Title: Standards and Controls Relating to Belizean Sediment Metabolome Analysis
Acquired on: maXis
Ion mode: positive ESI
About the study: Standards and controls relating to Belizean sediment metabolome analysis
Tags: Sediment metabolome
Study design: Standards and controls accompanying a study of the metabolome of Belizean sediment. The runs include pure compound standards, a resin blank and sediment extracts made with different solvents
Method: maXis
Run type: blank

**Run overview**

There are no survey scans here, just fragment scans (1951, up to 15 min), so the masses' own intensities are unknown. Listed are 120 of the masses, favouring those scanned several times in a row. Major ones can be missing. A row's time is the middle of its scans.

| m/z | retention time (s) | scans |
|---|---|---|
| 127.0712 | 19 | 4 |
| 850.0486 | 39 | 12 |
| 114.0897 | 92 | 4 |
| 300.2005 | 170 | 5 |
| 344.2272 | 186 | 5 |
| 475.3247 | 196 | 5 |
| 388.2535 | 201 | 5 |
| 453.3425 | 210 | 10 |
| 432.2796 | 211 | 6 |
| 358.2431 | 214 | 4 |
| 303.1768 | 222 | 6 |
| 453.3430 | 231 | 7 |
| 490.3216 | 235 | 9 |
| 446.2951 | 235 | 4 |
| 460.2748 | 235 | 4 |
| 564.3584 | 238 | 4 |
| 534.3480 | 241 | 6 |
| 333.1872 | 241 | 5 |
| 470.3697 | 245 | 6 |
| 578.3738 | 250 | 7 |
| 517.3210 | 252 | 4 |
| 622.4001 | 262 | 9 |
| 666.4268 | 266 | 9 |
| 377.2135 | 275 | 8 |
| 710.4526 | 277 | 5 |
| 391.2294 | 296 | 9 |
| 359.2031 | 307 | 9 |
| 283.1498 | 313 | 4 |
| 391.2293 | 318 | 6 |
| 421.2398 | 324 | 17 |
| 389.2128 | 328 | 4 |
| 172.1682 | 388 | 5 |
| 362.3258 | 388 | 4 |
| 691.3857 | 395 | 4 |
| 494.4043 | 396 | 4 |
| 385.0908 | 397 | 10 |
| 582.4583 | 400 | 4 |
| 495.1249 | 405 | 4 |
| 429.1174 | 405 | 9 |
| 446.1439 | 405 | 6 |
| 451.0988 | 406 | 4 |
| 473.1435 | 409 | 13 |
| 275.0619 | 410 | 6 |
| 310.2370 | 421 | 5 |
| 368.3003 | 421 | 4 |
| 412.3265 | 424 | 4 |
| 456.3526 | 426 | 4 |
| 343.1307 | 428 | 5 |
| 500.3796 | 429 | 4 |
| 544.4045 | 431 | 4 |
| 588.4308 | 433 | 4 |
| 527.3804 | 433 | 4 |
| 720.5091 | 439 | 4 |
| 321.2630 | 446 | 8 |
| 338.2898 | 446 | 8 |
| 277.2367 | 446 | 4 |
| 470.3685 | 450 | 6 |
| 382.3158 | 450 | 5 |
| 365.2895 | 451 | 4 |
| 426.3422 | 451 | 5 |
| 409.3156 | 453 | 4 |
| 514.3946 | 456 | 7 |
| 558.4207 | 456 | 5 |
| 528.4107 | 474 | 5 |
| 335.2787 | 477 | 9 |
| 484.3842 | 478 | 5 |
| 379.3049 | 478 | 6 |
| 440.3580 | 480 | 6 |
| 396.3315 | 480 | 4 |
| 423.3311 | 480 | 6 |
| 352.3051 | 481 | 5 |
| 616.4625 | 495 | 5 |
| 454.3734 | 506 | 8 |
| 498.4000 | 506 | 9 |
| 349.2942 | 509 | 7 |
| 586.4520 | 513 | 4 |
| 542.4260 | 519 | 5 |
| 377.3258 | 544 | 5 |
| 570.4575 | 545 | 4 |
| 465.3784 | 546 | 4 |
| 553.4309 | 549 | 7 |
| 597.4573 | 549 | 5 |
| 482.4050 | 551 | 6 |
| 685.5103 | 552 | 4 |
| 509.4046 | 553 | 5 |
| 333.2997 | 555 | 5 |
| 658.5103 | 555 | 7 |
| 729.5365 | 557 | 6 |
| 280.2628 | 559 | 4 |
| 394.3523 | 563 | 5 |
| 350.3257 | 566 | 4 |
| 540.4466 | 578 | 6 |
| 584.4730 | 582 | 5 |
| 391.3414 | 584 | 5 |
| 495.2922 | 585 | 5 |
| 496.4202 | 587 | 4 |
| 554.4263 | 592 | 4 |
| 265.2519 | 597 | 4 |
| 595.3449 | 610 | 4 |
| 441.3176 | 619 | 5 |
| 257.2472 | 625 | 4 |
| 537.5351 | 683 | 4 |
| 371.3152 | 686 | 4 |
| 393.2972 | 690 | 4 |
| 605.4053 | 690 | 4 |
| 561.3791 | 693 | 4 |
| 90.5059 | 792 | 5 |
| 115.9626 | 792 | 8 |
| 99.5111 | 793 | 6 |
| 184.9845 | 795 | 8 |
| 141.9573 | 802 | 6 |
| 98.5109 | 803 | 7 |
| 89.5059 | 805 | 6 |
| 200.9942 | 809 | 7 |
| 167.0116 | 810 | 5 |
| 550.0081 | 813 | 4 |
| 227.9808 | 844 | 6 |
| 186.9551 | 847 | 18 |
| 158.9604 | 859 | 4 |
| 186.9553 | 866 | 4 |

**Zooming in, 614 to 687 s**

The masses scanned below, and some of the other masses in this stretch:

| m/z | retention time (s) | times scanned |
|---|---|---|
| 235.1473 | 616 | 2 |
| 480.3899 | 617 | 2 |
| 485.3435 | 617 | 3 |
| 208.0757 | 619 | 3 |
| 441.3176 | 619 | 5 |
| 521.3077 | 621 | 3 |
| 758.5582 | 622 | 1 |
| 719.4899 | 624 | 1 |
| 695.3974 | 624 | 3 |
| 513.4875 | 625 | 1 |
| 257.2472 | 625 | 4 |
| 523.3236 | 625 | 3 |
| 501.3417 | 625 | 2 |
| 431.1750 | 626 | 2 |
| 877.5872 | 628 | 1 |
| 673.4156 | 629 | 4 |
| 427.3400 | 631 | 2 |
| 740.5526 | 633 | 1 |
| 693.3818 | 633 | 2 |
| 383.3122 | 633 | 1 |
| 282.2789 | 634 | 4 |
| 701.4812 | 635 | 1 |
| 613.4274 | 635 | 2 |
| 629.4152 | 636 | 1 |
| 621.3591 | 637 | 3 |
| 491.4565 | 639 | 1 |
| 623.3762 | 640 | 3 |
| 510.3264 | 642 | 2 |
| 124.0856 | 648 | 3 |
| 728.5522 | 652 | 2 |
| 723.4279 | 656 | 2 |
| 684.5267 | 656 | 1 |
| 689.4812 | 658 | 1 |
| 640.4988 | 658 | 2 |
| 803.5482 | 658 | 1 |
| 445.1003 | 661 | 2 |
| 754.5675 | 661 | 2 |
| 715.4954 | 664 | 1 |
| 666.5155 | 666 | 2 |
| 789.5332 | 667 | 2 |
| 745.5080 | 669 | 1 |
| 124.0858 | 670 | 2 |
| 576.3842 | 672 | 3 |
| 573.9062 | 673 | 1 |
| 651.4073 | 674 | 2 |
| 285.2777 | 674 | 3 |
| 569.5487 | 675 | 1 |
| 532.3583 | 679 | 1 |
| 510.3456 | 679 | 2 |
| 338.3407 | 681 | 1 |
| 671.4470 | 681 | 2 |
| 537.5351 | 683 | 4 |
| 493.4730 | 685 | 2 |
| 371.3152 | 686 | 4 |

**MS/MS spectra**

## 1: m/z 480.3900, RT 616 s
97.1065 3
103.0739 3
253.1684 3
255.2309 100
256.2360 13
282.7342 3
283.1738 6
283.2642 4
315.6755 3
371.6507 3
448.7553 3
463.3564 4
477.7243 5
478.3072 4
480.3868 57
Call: Tentative formulas, best first: C25H54NO7+, score 0.10.

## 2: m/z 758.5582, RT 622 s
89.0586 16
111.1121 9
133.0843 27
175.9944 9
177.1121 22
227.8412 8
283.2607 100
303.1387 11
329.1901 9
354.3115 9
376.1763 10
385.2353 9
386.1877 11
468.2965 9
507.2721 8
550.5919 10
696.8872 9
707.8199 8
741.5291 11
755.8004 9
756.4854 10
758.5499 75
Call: Losses from the precursor: NH3 to 741.5291. Small ions: 89.0586 C4H9O2+. Often a marker: 89.0586 (polyethylene glycol unit); isomers are possible.

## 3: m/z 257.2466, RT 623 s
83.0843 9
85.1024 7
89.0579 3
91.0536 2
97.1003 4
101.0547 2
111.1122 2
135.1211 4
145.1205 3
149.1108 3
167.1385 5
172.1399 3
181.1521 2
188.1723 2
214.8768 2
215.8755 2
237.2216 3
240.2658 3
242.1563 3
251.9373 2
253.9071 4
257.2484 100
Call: Small ions: 97.1003 C7H13+, 83.0843 C6H11+.

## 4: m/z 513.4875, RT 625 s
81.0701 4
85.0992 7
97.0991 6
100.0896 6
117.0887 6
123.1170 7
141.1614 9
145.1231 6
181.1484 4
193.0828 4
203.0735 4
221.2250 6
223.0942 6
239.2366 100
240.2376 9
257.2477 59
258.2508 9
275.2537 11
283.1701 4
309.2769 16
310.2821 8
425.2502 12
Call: Composition C32H65O4+; not identified further. This scan alone may not settle the call.

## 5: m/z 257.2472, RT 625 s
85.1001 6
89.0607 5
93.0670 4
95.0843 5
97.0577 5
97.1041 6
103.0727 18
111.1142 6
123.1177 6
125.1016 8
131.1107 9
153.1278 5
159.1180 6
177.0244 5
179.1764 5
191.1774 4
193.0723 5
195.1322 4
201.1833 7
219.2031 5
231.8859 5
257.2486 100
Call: Losses from the precursor: C4H8 to 201.1833. Small ions: 85.1001 C6H13+.

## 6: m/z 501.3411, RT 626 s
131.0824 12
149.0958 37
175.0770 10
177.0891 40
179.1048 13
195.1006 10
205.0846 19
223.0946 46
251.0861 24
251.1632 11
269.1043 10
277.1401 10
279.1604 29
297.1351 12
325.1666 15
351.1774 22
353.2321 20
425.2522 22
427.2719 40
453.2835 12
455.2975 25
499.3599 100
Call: Losses from the precursor: C2H6O to 455.2975.

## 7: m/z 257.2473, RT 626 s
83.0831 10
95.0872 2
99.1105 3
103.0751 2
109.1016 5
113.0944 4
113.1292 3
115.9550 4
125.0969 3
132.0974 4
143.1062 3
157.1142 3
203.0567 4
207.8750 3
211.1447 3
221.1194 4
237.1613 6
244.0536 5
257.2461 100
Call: Composition C16H33O2+; not identified further. This scan alone may not settle the call.

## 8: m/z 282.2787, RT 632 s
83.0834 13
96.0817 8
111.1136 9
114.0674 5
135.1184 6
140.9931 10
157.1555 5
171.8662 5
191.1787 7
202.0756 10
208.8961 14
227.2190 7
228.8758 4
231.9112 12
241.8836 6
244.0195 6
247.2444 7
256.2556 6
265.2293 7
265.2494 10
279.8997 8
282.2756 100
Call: Tentative composition C18H36NO+. This scan alone may not settle the call.

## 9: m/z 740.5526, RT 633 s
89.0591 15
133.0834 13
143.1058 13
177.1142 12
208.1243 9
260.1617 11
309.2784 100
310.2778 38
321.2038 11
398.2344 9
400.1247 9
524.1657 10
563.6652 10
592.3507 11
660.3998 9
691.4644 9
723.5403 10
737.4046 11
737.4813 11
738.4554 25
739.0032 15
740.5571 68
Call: Small ions: 143.1058 C8H15O2+, 89.0591 C4H9O2+. Often a marker: 89.0591 (polyethylene glycol unit); isomers are possible.

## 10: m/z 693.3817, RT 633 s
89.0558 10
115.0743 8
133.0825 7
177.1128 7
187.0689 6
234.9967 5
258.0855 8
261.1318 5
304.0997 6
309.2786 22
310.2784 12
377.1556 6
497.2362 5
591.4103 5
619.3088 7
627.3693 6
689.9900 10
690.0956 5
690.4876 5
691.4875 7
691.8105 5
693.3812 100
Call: Small ions: 115.0743 C6H11O2+.

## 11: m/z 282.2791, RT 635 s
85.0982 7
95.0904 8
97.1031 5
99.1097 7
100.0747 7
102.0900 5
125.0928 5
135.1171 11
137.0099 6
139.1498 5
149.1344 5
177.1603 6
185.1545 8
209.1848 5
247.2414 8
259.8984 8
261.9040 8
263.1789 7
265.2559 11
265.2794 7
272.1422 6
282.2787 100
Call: Tentative composition C18H36NO+.

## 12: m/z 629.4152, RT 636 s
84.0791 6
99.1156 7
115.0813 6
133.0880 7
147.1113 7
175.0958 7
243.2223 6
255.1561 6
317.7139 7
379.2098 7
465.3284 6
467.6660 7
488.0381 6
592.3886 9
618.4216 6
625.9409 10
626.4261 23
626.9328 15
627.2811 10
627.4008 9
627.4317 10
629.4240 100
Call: Small ions: 147.1113 C6H15N2O2+, 99.1156 C7H15+.

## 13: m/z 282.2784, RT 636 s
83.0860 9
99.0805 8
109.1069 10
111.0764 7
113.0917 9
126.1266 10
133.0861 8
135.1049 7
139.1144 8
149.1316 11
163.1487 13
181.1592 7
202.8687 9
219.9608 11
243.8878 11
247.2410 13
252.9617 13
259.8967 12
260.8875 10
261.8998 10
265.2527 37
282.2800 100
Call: Losses from the precursor: H2O + NH3 to 247.2410. Small ions: 126.1266 C8H16N+.

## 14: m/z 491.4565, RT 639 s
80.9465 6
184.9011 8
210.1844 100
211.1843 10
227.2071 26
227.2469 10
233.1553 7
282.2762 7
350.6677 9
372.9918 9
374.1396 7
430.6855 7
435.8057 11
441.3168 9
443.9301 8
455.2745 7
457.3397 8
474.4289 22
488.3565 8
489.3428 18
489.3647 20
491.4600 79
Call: Tentative formulas, best first: C31H59N2O2+, score 0.50. The first would be C31H58N2O2 as [M+H]+. If C31H59N2O2+: peaks explained: 474.4289 C31H56NO2+, 282.2762 C18H36NO+, 227.2469 C14H31N2+, 210.1844 C13H24NO+. Losses from the precursor: NH3 to 474.4289.

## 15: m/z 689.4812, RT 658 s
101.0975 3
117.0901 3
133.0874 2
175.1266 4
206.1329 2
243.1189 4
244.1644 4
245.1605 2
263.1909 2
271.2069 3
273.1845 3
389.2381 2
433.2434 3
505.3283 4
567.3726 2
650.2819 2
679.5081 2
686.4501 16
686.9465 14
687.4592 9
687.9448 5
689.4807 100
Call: Small ions: 117.0901 C6H13O2+.

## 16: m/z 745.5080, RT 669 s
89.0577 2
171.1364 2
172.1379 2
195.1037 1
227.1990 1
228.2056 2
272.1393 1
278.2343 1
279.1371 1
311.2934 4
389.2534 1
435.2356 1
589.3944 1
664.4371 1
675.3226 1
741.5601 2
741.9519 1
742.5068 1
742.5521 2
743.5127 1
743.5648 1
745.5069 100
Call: No confident match or formula.

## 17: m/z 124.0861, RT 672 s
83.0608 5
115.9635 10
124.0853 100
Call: Tentative composition C6H10N3+. This scan alone may not settle the call.

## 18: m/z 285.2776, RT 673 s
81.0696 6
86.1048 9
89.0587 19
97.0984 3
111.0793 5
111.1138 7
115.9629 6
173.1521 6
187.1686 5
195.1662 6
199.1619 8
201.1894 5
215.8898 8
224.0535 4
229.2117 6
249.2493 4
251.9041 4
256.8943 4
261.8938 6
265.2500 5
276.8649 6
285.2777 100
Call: C18H37O2+; most likely C18H36O2 as [M+H]+. No structure assigned.

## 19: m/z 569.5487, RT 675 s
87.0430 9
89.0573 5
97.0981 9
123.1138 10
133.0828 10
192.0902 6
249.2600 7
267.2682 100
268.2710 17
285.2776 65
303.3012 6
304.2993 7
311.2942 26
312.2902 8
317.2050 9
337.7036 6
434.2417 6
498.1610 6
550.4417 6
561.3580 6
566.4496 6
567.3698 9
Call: Elutes with scan 18, and the two masses fit one molecule, C18H36O2, as [M+H]+ there and [2M+H]+ here. So this ion is probably C36H73O4+.

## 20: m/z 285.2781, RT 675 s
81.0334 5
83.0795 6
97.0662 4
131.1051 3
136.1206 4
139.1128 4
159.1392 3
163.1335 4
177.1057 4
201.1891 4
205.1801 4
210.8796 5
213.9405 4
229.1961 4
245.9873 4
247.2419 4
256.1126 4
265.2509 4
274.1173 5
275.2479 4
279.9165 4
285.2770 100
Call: Tentative composition C18H37O2+.

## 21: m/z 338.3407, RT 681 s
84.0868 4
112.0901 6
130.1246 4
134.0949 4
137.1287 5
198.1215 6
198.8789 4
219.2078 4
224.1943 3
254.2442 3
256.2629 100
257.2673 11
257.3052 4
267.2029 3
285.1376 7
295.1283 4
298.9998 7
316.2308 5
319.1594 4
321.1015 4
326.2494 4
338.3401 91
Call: Tentative composition C22H44NO+.

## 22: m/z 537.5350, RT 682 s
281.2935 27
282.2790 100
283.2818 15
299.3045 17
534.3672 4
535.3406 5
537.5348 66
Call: Tentative composition C34H69N2O2+. This spectrum alone may not be enough to confirm it.

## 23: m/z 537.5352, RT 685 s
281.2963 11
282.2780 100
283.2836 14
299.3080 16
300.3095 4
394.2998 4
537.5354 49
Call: Tentative composition C34H69N2O2+. This spectrum alone may not be enough to confirm it. (p = 0.67).
Fragment ions: 537.5354 C34H69N2O2+ (precursor); 282.2780 C18H36NO+
Ranked candidates for C34H68N2O2 [M+H]+: 0.42 N-[2-(hexadecanoylamino)ethyl]hexadecanamide, CCCCCCCCCCCCCCCC(=O)NCCNC(=O)CCCCCCCCCCCCCCC; 0.58 something else

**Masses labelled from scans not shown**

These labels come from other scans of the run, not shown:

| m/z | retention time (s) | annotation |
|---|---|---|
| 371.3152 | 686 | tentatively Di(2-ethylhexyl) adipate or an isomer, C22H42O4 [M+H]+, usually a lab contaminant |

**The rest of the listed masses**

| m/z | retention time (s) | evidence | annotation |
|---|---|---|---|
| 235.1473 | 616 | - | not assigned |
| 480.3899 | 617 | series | likely an ethoxylated polymer, one of a series 44.026 Da apart in neutral mass |
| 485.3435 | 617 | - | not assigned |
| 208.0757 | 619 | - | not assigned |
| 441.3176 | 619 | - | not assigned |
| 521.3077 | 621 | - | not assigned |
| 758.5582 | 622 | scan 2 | not assigned |
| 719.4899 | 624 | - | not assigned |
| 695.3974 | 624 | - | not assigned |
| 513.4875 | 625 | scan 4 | probably C32H65O4+ |
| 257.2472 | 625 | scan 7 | probably C16H33O2+ |
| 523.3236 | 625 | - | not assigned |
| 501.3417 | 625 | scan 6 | not assigned |
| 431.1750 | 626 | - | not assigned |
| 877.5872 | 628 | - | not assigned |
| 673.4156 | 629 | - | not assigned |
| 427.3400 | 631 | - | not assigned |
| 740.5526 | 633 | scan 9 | not assigned |
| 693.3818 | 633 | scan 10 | not assigned |
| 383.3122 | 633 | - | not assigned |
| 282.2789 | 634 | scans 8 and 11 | tentatively C18H36NO+ |
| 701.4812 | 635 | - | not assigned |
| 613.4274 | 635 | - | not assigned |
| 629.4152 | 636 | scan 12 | not assigned |
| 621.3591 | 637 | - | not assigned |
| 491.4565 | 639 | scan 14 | not assigned |
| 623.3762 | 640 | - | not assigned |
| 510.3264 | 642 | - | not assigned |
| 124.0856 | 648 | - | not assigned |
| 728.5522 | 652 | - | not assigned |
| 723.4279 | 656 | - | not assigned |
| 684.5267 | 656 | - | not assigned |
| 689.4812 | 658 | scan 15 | not assigned |
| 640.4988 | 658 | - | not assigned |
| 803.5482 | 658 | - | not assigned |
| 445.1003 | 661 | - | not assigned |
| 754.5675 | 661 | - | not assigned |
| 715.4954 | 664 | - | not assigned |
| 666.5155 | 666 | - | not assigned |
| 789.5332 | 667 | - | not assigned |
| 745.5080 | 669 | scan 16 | not assigned |
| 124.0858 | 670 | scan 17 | tentatively C6H10N3+ |
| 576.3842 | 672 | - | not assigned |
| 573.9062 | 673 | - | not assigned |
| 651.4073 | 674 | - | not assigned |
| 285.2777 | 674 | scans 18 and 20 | probably C18H36O2 [M+H]+ |
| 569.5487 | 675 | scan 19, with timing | probably [2M+H]+ of the molecule that gives 285.2777 (C18H36O2) |
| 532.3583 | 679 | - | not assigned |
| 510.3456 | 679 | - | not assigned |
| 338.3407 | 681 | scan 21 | tentatively C22H44NO+ |
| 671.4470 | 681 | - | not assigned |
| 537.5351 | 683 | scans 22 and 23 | tentatively C34H69N2O2+ |
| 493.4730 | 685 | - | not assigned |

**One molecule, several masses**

- At 674 s, 2 masses probably come from one molecule, C18H36O2: 285.2777 [M+H]+ and 569.5487 [2M+H]+.